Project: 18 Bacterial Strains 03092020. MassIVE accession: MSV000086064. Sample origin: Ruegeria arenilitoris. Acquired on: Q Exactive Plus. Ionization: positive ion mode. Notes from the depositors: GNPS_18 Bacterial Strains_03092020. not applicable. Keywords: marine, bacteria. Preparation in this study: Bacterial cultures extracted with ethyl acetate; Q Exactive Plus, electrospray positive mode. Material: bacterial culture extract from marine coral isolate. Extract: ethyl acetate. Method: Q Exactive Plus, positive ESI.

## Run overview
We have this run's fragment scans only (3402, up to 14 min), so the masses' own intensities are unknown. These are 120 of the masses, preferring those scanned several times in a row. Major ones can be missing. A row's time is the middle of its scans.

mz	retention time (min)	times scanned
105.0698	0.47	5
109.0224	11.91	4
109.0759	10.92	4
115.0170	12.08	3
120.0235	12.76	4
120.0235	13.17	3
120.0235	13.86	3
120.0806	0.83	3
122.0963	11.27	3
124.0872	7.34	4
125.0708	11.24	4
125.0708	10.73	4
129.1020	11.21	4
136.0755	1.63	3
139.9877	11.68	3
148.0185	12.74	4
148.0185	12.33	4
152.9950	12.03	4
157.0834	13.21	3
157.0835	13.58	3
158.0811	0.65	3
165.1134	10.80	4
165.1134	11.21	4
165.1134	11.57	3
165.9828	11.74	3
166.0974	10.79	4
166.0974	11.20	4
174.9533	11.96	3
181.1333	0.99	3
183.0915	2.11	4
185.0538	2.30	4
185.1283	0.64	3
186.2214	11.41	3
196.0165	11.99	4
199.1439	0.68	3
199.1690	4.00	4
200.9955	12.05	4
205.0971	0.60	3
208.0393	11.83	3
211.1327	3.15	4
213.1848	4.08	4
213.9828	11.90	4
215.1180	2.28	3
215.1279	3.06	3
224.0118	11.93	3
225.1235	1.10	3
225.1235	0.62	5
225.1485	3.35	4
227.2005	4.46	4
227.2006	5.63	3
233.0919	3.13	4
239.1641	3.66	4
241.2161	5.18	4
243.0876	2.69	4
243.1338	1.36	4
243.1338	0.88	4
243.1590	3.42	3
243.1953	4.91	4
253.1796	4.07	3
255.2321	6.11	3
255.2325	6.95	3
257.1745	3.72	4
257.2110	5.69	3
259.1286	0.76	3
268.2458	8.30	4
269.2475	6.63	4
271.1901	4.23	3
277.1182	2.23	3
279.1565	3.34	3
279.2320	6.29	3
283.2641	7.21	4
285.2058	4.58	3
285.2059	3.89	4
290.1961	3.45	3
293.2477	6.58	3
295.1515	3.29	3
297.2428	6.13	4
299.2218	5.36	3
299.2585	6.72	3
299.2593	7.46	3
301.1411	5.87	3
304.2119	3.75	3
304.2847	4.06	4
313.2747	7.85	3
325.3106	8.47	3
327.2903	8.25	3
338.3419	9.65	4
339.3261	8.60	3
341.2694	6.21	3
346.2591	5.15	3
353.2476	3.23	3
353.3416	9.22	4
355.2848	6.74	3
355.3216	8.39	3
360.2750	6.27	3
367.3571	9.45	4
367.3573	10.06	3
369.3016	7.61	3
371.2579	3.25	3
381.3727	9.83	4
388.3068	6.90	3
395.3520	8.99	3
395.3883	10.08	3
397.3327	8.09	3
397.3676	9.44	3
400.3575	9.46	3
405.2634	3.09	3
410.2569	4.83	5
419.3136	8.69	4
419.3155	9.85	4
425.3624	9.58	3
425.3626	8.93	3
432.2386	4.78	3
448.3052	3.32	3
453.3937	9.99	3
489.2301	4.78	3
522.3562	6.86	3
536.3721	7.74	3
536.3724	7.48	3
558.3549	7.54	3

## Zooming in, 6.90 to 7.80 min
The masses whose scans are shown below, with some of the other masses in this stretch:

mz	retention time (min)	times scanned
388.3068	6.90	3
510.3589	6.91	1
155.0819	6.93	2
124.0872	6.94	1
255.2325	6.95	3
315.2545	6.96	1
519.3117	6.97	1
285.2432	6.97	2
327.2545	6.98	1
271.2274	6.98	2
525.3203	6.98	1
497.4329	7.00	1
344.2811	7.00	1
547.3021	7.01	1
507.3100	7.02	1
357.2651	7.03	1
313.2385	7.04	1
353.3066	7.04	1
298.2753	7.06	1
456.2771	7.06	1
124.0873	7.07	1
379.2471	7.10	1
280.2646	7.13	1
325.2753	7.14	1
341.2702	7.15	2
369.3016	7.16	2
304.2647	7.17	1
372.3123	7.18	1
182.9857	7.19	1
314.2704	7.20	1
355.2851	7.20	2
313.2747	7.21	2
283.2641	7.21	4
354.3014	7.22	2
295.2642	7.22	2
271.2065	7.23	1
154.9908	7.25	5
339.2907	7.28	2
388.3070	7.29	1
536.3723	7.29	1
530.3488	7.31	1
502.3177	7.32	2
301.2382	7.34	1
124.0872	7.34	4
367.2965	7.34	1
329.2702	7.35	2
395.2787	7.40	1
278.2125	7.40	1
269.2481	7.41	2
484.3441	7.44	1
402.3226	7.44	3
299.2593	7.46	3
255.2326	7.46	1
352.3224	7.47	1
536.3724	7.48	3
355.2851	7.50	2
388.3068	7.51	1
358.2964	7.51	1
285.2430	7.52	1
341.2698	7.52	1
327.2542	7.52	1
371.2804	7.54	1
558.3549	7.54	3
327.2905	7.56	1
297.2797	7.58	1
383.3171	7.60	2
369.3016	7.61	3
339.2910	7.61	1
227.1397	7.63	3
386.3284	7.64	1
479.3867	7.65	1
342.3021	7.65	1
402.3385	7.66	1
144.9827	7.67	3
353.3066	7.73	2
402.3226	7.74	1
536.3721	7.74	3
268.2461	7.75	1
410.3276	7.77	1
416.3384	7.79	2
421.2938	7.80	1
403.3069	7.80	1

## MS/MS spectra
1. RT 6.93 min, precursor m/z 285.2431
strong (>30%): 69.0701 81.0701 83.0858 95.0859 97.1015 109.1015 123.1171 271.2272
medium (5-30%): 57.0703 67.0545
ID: The ion is C17H33O3+.
Peak assignments: 271.2272 C16H31O3+; 123.1171 C9H15+; 109.1015 C8H13+; 97.1015 C7H13+; 95.0859 C7H11+; 83.0858 C6H11+; 81.0701 C6H9+; 69.0701 C5H9+; 67.0545 C5H7+; 57.0703 C4H9+

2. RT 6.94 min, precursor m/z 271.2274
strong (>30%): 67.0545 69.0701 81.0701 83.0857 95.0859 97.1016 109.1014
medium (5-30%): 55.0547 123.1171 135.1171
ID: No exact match. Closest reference: FA 18:2;O ([M+H]+ 297.2424), shifted by -26.0157 (-C2H2). (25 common, 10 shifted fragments) Likely C16H30O3, observed as [M+H]+. Reads as C2H2 fewer. The formula is firmer than the structure.
Peak assignments: 135.1171 C10H15+; 123.1171 C9H15+; 109.1014 C8H13+; 97.1016 C7H13+; 95.0859 C7H11+; 83.0857 C6H11+; 81.0701 C6H9+; 69.0701 C5H9+; 67.0545 C5H7+; 55.0547 C4H7+

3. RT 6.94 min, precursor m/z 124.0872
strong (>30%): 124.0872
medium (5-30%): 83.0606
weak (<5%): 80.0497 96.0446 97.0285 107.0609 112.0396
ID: The ion is C6H10N3+. Class: Diazines.
Peak assignments: 124.0872 precursor; 107.0609 C6H7N2+; 83.0606 C4H7N2+; 80.0497 C5H6N+

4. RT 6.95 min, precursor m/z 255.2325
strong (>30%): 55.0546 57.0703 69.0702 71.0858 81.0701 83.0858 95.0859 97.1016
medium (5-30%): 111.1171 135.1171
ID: The ion is C16H31O2+.
Peak assignments: 135.1171 C10H15+; 111.1171 C8H15+; 97.1016 C7H13+; 95.0859 C7H11+; 83.0858 C6H11+; 81.0701 C6H9+; 71.0858 C5H11+; 69.0702 C5H9+; 57.0703 C4H9+; 55.0546 C4H7+

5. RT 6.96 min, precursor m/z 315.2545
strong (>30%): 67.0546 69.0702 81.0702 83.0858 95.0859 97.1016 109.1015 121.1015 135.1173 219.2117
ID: Ion C18H35O4+, likely [M+H]+ of C18H34O4; structure open.
Peak assignments: 219.2117 C16H27+; 135.1173 C10H15+; 121.1015 C9H13+; 109.1015 C8H13+; 97.1016 C7H13+; 95.0859 C7H11+; 83.0858 C6H11+; 81.0702 C6H9+; 69.0702 C5H9+; 67.0546 C5H7+

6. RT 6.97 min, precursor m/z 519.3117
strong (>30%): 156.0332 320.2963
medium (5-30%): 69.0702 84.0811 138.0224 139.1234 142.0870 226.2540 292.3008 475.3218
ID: Mass differences fit CO2 to 475.3218. Low-mass fragments fit 142.0870 C7H12NO2+, 139.1234 C8H15N2+, 84.0811 C5H10N+, 69.0702 C5H9+. Ranked ion formulas (unconfirmed): C26H43N6O3S+ 0.18.

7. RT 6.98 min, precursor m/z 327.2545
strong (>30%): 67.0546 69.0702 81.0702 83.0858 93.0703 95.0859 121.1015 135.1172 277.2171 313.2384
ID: Ion C19H35O4+, likely [M+H]+ of C19H34O4; structure open. Class: Fatty Acyls.
Peak assignments: 313.2384 C18H33O4+; 277.2171 C18H29O2+; 135.1172 C10H15+; 121.1015 C9H13+; 95.0859 C7H11+; 93.0703 C7H9+; 83.0858 C6H11+; 81.0702 C6H9+; 69.0702 C5H9+; 67.0546 C5H7+

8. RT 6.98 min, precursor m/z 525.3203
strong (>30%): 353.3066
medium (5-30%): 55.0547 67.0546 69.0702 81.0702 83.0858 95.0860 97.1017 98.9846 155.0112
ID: Tentatively the lipid LPG 19:1 (C25H49O9P, [M+H]+).
Peak assignments: 353.3066 C22H41O3+; 155.0112 C3H8O5P+; 98.9846 H4O4P+; 97.1017 C7H13+; 95.0860 C7H11+; 83.0858 C6H11+; 81.0702 C6H9+; 69.0702 C5H9+; 67.0546 C5H7+; 55.0547 C4H7+

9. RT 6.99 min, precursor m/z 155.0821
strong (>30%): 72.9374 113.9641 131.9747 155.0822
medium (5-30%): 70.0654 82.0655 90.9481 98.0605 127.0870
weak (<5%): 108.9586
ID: The ion is C7H11N2O2+. Much of the strong signal is not assigned to this ion.

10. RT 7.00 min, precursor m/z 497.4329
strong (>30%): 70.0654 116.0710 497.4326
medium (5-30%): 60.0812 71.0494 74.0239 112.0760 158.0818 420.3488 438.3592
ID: Best ion formula, uncertain: C29H57N2O4+.
Peak assignments: 497.4326 precursor; 438.3592 C26H48NO4+; 420.3488 C26H46NO3+; 158.0818 C7H12NO3+; 116.0710 C5H10NO2+; 112.0760 C6H10NO+; 74.0239 C2H4NO2+; 71.0494 C4H7O+; 70.0654 C4H8N+; 60.0812 C3H10N+

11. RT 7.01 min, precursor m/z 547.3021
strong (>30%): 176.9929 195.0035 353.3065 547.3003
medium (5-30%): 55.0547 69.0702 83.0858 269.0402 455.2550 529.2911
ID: Appears at about the same time as scan 8, and the two masses fit one molecule, C25H49O9P, as [M+H]+ there and [M+Na]+ here. Tentatively the lipid LPG 19:1 (C25H49O9P, [M+Na]+).
Peak assignments: 547.3003 precursor; 529.2911 C25H47NaO8P+; 353.3065 C22H41O3+; 269.0402 C6H15NaO8P+; 195.0035 C3H9NaO6P+; 176.9929 C3H7NaO5P+; 83.0858 C6H11+; 69.0702 C5H9+; 55.0547 C4H7+

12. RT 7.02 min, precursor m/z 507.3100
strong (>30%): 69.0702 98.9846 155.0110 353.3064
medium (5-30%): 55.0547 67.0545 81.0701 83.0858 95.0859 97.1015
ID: Appears at about the same time as scan 8, and together they fit one molecule, C25H49O9P, as [M+H]+ there and [M+H-H2O]+ here. The ion is then C25H48O8P+.
Peak assignments: 353.3064 C22H41O3+; 155.0110 C3H8O5P+; 98.9846 H4O4P+; 97.1015 C7H13+; 95.0859 C7H11+; 83.0858 C6H11+; 81.0701 C6H9+; 69.0702 C5H9+; 67.0545 C5H7+; 55.0547 C4H7+

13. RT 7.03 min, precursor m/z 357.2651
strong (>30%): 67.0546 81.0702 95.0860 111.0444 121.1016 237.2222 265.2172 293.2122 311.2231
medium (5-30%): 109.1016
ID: Ion C20H37O5+, likely [M+H]+ of C20H36O5; structure open.
Peak assignments: 311.2231 C18H31O4+; 293.2122 C18H29O3+; 265.2172 C17H29O2+; 237.2222 C16H29O+; 121.1016 C9H13+; 111.0444 C6H7O2+; 109.1016 C8H13+; 95.0860 C7H11+; 81.0702 C6H9+; 67.0546 C5H7+

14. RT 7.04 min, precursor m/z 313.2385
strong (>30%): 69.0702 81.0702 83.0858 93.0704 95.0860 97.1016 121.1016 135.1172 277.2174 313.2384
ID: The ion is C18H33O4+.
Peak assignments: 313.2384 precursor; 277.2174 C18H29O2+; 135.1172 C10H15+; 121.1016 C9H13+; 97.1016 C7H13+; 95.0860 C7H11+; 93.0704 C7H9+; 83.0858 C6H11+; 81.0702 C6H9+; 69.0702 C5H9+
Structure candidates for C18H32O4 [M+H]+, most likely first: dimethyl hexadec-2-enedioate, COC(=O)C=CCCCCCCCCCCCCC(=O)OC (0.26); something else (0.74)

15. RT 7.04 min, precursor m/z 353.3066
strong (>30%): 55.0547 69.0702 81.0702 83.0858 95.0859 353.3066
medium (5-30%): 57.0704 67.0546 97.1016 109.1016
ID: The ion is C22H41O3+.
Peak assignments: 353.3066 precursor; 109.1016 C8H13+; 97.1016 C7H13+; 95.0859 C7H11+; 83.0858 C6H11+; 81.0702 C6H9+; 69.0702 C5H9+; 67.0546 C5H7+; 57.0704 C4H9+; 55.0547 C4H7+

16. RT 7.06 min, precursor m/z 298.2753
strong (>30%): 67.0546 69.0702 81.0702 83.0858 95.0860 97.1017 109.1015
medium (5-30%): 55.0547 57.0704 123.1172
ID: The ion is C18H36NO2+.
Peak assignments: 123.1172 C9H15+; 109.1015 C8H13+; 97.1017 C7H13+; 95.0860 C7H11+; 83.0858 C6H11+; 81.0702 C6H9+; 69.0702 C5H9+; 67.0546 C5H7+; 57.0704 C4H9+; 55.0547 C4H7+

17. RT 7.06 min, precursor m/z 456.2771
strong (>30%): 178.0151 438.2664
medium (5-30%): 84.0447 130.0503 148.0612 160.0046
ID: Mass differences fit H2O to 438.2664. Low-mass fragments fit 130.0503 C5H8NO3+, 84.0447 C4H6NO+.

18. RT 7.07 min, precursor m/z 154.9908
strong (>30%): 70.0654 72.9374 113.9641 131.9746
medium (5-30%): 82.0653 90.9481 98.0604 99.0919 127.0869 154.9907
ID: Reads as iron adduct ion (FeC4H7N2O+).

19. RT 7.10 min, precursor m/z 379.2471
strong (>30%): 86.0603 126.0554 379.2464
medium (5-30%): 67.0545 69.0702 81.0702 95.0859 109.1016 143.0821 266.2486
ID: Appears at about the same time as scan 13, and the two masses fit one molecule, C20H36O5, as [M+H]+ there and [M+Na]+ here. Going by this scan only: Best ion formula, uncertain: C22H35O5+.

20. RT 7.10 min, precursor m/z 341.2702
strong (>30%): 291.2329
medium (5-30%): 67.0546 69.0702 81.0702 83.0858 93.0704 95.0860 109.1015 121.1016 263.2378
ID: Ion C20H37O4+, likely [M+H]+ of C20H36O4; structure open.
Peak assignments: 291.2329 C19H31O2+; 263.2378 C18H31O+; 121.1016 C9H13+; 109.1015 C8H13+; 95.0860 C7H11+; 93.0704 C7H9+; 83.0858 C6H11+; 81.0702 C6H9+; 69.0702 C5H9+; 67.0546 C5H7+

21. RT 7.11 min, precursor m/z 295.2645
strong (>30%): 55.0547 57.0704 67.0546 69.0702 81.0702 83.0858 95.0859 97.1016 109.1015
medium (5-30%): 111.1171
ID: The ion is C19H35O2+. Class: Fatty Acyls.
Peak assignments: 111.1171 C8H15+; 109.1015 C8H13+; 97.1016 C7H13+; 95.0859 C7H11+; 83.0858 C6H11+; 81.0702 C6H9+; 69.0702 C5H9+; 67.0546 C5H7+; 57.0704 C4H9+; 55.0547 C4H7+

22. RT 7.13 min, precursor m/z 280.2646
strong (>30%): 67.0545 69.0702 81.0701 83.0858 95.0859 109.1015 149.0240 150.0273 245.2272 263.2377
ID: Tentatively the lipid FA 18:2 amide (C18H33NO, [M+H]+).
Peak assignments: 263.2377 C18H31O+; 245.2272 C18H29+; 109.1015 C8H13+; 95.0859 C7H11+; 83.0858 C6H11+; 81.0701 C6H9+; 69.0702 C5H9+; 67.0545 C5H7+

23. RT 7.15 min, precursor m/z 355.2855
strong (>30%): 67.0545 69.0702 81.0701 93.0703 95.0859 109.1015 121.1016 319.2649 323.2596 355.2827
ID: The ion is C21H39O4+.
Peak assignments: 355.2827 precursor; 323.2596 C20H35O3+; 319.2649 C21H35O2+; 121.1016 C9H13+; 109.1015 C8H13+; 95.0859 C7H11+; 93.0703 C7H9+; 81.0701 C6H9+; 69.0702 C5H9+; 67.0545 C5H7+
Structure candidates for C21H40O5 [M+H-H2O]+, most likely first: 11-hydroxyhenicosanedioic acid, O=C(O)CCCCCCCCCC(O)CCCCCCCCCC(=O)O (0.11); something else (0.89)

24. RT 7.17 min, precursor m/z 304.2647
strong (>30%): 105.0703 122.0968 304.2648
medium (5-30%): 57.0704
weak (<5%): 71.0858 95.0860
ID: Likely Phenylethylamide 303.3, CCCCCCCCCCCC(=O)NCCc1ccccc1 or a close isomer (C20H33NO, [M+H]+).
Peak assignments: 304.2648 precursor; 122.0968 C8H12N+; 105.0703 C8H9+; 95.0860 C7H11+; 71.0858 C5H11+; 57.0704 C4H9+

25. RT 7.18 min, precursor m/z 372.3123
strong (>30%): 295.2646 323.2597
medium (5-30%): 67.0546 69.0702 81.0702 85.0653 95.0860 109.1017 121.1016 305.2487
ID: Ion C21H42NO4+, likely [M+NH4]+ of C21H38O4; structure open.
Peak assignments: 323.2597 C20H35O3+; 305.2487 C20H33O2+; 295.2646 C19H35O2+; 121.1016 C9H13+; 109.1017 C8H13+; 95.0860 C7H11+; 85.0653 C5H9O+; 81.0702 C6H9+; 69.0702 C5H9+; 67.0546 C5H7+

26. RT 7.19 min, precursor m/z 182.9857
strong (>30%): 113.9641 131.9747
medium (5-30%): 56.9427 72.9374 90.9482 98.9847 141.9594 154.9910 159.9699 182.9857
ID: Likely inorganic or metal-containing ion. A better scan would help confirm this.

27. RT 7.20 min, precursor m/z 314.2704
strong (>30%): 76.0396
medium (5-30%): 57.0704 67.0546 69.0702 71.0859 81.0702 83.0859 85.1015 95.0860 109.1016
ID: [M+H]+, C18H35NO3, C(CCCCC)CCCCCCCCCC(=O)NCC(=O)O, N-palmitoylglycine [level 2] Chain isomers are possible.
Peak assignments: 109.1016 C8H13+; 95.0860 C7H11+; 85.1015 C6H13+; 83.0859 C6H11+; 81.0702 C6H9+; 76.0396 C2H6NO2+; 71.0859 C5H11+; 69.0702 C5H9+; 67.0546 C5H7+; 57.0704 C4H9+

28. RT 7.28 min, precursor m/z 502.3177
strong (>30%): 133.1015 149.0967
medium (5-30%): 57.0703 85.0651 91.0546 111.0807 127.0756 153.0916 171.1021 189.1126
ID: Likely CCCc1ccc(C2OC(C(O)CO)C3OC(c4ccc(CCC)cc4)OC(CCC)C3O2)cc1 (C29H40O6, [M+NH4]+). Class: Benzene and substituted derivatives.
Peak assignments: 189.1126 C9H17O4+; 171.1021 C9H15O3+; 153.0916 C9H13O2+; 149.0967 C10H13O+; 133.1015 C10H13+; 127.0756 C7H11O2+; 111.0807 C7H11O+; 91.0546 C7H7+ benzyl/tropylium; 85.0651 C5H9O+; 57.0703 C4H9+
Structure candidates for C29H40O6 [M+NH4]+, most likely first: CCCc1ccc(C2OC(C(O)CO)C3OC(c4ccc(CCC)cc4)OC(CCC)C3O2)cc1 (0.81); something else (0.19)

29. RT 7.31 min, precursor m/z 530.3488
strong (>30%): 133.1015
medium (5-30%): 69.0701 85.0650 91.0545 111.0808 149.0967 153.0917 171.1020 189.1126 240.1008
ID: Ion C31H48NO6+, likely [M+NH4]+ of C31H44O6; structure open.
Peak assignments: 240.1008 C15H14NO2+; 189.1126 C9H17O4+; 171.1020 C9H15O3+; 153.0917 C9H13O2+; 149.0967 C10H13O+; 133.1015 C10H13+; 111.0808 C7H11O+; 91.0545 C7H7+; 85.0650 C5H9O+; 69.0701 C5H9+

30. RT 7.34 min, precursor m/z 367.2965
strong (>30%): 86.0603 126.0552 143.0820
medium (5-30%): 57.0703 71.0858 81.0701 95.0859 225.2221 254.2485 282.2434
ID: Best ion formula, uncertain: C19H44O4P+. May be an in-source fragment. Much of the strong signal is not assigned to this ion.

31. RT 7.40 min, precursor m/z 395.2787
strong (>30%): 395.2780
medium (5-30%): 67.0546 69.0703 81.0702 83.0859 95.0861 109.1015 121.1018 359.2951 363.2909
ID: Low-mass fragments fit 121.1018 C9H13+, 109.1015 C8H13+, 95.0861 C7H11+, 83.0859 C6H11+, 81.0702 C6H9+, 69.0703 C5H9+, 67.0546 C5H7+.

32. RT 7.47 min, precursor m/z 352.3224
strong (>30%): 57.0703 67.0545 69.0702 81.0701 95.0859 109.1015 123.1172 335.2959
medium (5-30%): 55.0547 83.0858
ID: Tentatively the lipid FA 22:3 (C22H38O2, [M+NH4]+).
Peak assignments: 335.2959 C22H39O2+; 123.1172 C9H15+; 109.1015 C8H13+; 95.0859 C7H11+; 83.0858 C6H11+; 81.0701 C6H9+; 69.0702 C5H9+; 67.0545 C5H7+; 57.0703 C4H9+; 55.0547 C4H7+

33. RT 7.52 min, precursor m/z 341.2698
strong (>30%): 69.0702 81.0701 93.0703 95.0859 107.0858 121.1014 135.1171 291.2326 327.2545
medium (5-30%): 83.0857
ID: Ion C20H37O4+, likely [M+H]+ of C20H36O4; structure open.
Peak assignments: 327.2545 C19H35O4+; 291.2326 C19H31O2+; 135.1171 C10H15+; 121.1014 C9H13+; 107.0858 C8H11+; 95.0859 C7H11+; 93.0703 C7H9+; 83.0857 C6H11+; 81.0701 C6H9+; 69.0702 C5H9+

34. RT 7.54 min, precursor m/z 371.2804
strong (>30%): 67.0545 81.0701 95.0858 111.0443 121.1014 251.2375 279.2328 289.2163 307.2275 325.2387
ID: Ion C21H39O5+, likely [M+H]+ of C21H38O5; structure open.
Peak assignments: 325.2387 C19H33O4+; 307.2275 C19H31O3+; 289.2163 C19H29O2+; 279.2328 C18H31O2+; 251.2375 C17H31O+; 121.1014 C9H13+; 111.0443 C6H7O2+; 95.0858 C7H11+; 81.0701 C6H9+; 67.0545 C5H7+

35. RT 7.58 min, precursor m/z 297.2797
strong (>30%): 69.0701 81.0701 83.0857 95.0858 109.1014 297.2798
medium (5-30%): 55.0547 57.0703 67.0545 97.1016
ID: Tentatively the lipid FA 18:1 methyl ester (C19H36O2, [M+H]+).
Peak assignments: 297.2798 precursor; 109.1014 C8H13+; 97.1016 C7H13+; 95.0858 C7H11+; 83.0857 C6H11+; 81.0701 C6H9+; 69.0701 C5H9+; 67.0545 C5H7+; 57.0703 C4H9+; 55.0547 C4H7+

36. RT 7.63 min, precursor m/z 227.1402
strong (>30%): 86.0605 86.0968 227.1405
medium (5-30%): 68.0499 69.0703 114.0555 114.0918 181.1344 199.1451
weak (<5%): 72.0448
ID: Formula C11H18N2O3, ion [M+H]+. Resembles cyclo(L-Leu-L-4-Hyp) (CC(C)CC1NC(=O)C2CC(O)CN2C1=O) but not peak for peak; possibly an isomer.
Peak assignments: 227.1405 precursor; 199.1451 C10H19N2O2+; 181.1344 C10H17N2O+; 114.0918 C6H12NO+; 114.0555 C5H8NO2+; 86.0968 C5H12N+; 86.0605 C4H8NO+; 68.0499 C4H6N+

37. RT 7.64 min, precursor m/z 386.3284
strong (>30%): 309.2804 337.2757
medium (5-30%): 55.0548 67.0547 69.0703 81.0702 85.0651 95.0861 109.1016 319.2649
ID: Ion C22H44NO4+, likely [M+NH4]+ of C22H40O4; structure open. Class: Fatty Acyls.
Peak assignments: 319.2649 C21H35O2+; 309.2804 C20H37O2+; 109.1016 C8H13+; 95.0861 C7H11+; 85.0651 C5H9O+; 81.0702 C6H9+; 69.0703 C5H9+; 67.0547 C5H7+; 55.0548 C4H7+

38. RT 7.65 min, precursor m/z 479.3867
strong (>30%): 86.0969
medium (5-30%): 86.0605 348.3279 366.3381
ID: Low-mass fragments fit 86.0969 C5H12N+, 86.0605 C4H8NO+. Ranked ion formulas (unconfirmed): C28H51N2O4+ 0.14.

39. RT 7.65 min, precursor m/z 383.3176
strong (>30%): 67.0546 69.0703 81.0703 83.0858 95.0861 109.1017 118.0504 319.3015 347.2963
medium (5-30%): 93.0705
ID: The ion is C23H43O4+.
Peak assignments: 347.2963 C23H39O2+; 109.1017 C8H13+; 95.0861 C7H11+; 93.0705 C7H9+; 83.0858 C6H11+; 81.0703 C6H9+; 69.0703 C5H9+; 67.0546 C5H7+
Structure candidates for C23H44O5 [M+H-H2O]+, most likely first: 12-hydroxytricosanedioic acid, O=C(O)CCCCCCCCCCC(O)CCCCCCCCCCC(=O)O (0.04); something else (0.96)

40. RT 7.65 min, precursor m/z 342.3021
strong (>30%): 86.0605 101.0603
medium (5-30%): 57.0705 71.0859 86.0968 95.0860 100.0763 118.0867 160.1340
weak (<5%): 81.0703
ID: Level 3: related to the [M+H]+ ion of GABA-C15:0, CCCCCCCCCCCCCCC(=O)NCCCC(=O)O, with +CH2 (+14.0157 Da). (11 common, 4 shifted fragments) So [M+H]+ of C20H39NO3. Most simply one more CH2 (methylated form or homolog), position undetermined. Treat the relationship as a lead only.
Peak assignments: 118.0867 C5H12NO2+; 101.0603 C5H9O2+; 100.0763 C5H10NO+; 95.0860 C7H11+; 86.0605 C4H8NO+; 81.0703 C6H9+; 71.0859 C5H11+; 57.0705 C4H9+

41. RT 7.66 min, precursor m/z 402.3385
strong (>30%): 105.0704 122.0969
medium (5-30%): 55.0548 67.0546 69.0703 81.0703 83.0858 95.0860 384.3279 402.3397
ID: Ion C26H44NO2+, likely [M+H]+ of C26H43NO2; structure open.
Peak assignments: 402.3397 precursor; 384.3279 C26H42NO+; 122.0969 C8H12N+; 105.0704 C8H9+; 95.0860 C7H11+; 83.0858 C6H11+; 81.0703 C6H9+; 69.0703 C5H9+; 67.0546 C5H7+; 55.0548 C4H7+

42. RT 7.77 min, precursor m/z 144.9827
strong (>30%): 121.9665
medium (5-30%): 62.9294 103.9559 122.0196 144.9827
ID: Likely inorganic or metal-containing ion.

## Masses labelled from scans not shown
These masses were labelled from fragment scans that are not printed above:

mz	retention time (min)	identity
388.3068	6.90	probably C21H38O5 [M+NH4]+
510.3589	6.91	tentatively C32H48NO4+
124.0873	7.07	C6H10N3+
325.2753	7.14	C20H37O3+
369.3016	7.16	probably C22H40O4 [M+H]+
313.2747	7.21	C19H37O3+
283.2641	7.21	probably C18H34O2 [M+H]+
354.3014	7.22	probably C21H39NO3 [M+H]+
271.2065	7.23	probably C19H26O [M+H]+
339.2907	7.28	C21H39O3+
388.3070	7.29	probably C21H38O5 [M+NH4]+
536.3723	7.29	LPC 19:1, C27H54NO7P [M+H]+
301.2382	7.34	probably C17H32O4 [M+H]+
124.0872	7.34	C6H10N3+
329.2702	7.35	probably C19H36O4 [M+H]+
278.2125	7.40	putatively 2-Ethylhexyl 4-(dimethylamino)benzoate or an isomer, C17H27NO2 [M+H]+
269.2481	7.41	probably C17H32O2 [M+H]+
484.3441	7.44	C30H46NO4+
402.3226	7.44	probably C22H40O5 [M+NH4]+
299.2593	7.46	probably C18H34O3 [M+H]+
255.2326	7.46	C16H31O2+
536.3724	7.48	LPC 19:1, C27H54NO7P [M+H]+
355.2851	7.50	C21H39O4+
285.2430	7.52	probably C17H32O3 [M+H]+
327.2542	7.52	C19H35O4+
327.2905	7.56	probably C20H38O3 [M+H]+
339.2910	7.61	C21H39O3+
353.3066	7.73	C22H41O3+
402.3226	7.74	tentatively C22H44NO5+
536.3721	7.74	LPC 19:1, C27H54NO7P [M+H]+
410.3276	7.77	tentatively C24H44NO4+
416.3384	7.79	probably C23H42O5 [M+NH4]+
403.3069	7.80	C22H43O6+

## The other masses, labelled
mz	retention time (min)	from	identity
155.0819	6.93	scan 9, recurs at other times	probably C7H11N2O2+ (the spectrum may be mixed) (perhaps background, or a peak's tail)
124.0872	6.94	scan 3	C6H10N3+
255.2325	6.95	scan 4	C16H31O2+
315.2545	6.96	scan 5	probably C18H34O4 [M+H]+
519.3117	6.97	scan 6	no label
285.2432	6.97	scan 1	C17H33O3+
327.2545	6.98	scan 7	probably C19H34O4 [M+H]+
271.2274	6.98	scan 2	probably C16H30O3 [M+H]+
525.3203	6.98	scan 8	tentatively LPG 19:1, C25H49O9P [M+H]+
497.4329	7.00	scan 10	tentatively C29H57N2O4+
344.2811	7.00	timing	probably [M+NH4]+ of the molecule that gives 327.2545 (C19H34O4)
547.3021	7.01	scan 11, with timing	probably [M+Na]+ of the molecule that gives 525.3203 (tentatively LPG 19:1)
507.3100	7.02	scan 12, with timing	probably [M+H-H2O]+ of the molecule that gives 525.3203 (tentatively LPG 19:1)
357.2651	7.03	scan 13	probably C20H36O5 [M+H]+
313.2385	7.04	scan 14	C18H33O4+
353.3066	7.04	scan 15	C22H41O3+
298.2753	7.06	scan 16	C18H36NO2+
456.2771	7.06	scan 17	no label
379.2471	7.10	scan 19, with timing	tentatively C22H35O5+, though it may just be [M+Na]+ of the molecule that gives 357.2651 (C20H36O5)
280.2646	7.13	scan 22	tentatively FA 18:2 amide, C18H33NO [M+H]+
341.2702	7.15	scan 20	probably C20H36O4 [M+H]+
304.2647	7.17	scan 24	likely Phenylethylamide 303.3 or an isomer, C20H33NO [M+H]+
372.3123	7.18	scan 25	probably C21H38O4 [M+NH4]+
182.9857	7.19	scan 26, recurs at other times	probably an inorganic or metal-containing ion (perhaps background, or a peak's tail)
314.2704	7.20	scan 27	putatively N-palmitoylglycine or an isomer, C18H35NO3 [M+H]+
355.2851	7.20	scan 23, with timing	probably [M+H]+ of the molecule that gives 372.3123 (C21H38O4)
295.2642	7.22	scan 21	C19H35O2+
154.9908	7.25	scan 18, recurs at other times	probably an iron adduct ion (perhaps background, or a peak's tail)
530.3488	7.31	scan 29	probably C31H44O6 [M+NH4]+
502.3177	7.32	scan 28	likely CCCc1ccc(C2OC(C(O)CO)C3OC(c4ccc(CCC)cc4)OC(CCC)C3O2)cc1, C29H40O6 [M+NH4]+
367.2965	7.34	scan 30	tentatively C19H44O4P+ (the spectrum may be mixed)
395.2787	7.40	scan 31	no label
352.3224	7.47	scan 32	tentatively FA 22:3, C22H38O2 [M+NH4]+
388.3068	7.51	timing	probably [M+NH4]+ of the molecule that gives 371.2804 (C21H38O5)
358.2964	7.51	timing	probably [M+NH4]+ of the molecule that gives 341.2698 (C20H36O4)
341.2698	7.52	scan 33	probably C20H36O4 [M+H]+
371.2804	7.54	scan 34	probably C21H38O5 [M+H]+
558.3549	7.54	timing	probably [M+Na]+ of the molecule that gives 536.3724 (LPC 19:1)
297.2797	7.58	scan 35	tentatively FA 18:1 methyl ester, C19H36O2 [M+H]+
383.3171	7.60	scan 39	C23H43O4+
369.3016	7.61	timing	probably [M+H]+ of the molecule that gives 386.3284 (C22H40O4)
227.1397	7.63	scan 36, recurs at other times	tentatively cyclo(L-Leu-L-4-Hyp) or an isomer, C11H18N2O3 [M+H]+ (perhaps background, or a peak's tail)
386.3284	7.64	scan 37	probably C22H40O4 [M+NH4]+
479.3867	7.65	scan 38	no label
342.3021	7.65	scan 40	probably C20H39NO3 [M+H]+
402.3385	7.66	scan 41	probably C26H43NO2 [M+H]+
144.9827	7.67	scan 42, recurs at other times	probably an inorganic or metal-containing ion (perhaps background, or a peak's tail)
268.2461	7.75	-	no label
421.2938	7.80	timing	probably [M+Na]+ of the molecule that gives 416.3384 (C23H42O5)

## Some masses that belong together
- At 6.98 min, 2 masses probably come from one molecule, C19H34O4: 327.2545 [M+H]+ and 344.2811 [M+NH4]+.
- At 6.98 min, 3 masses probably come from one molecule, tentatively LPG 19:1 (C25H49O9P): 525.3203 [M+H]+, 547.3021 [M+Na]+ and 507.3100 [M+H-H2O]+.
- At 7.18 min, 2 masses probably come from one molecule, C21H38O4: 372.3123 [M+NH4]+ and 355.2851 [M+H]+.
- At 7.48 min, 2 masses probably come from one molecule, LPC 19:1 (C27H54NO7P): 536.3724 [M+H]+ and 558.3549 [M+Na]+.
- At 7.52 min, 2 masses probably come from one molecule, C20H36O4: 341.2698 [M+H]+ and 358.2964 [M+NH4]+.
- At 7.54 min, 2 masses probably come from one molecule, C21H38O5: 371.2804 [M+H]+ and 388.3068 [M+NH4]+.
- At 7.64 min, 2 masses probably come from one molecule, C22H40O4: 386.3284 [M+NH4]+ and 369.3016 [M+H]+.
- At 7.79 min, 2 masses probably come from one molecule, C23H42O5: 416.3384 [M+NH4]+ and 421.2938 [M+Na]+.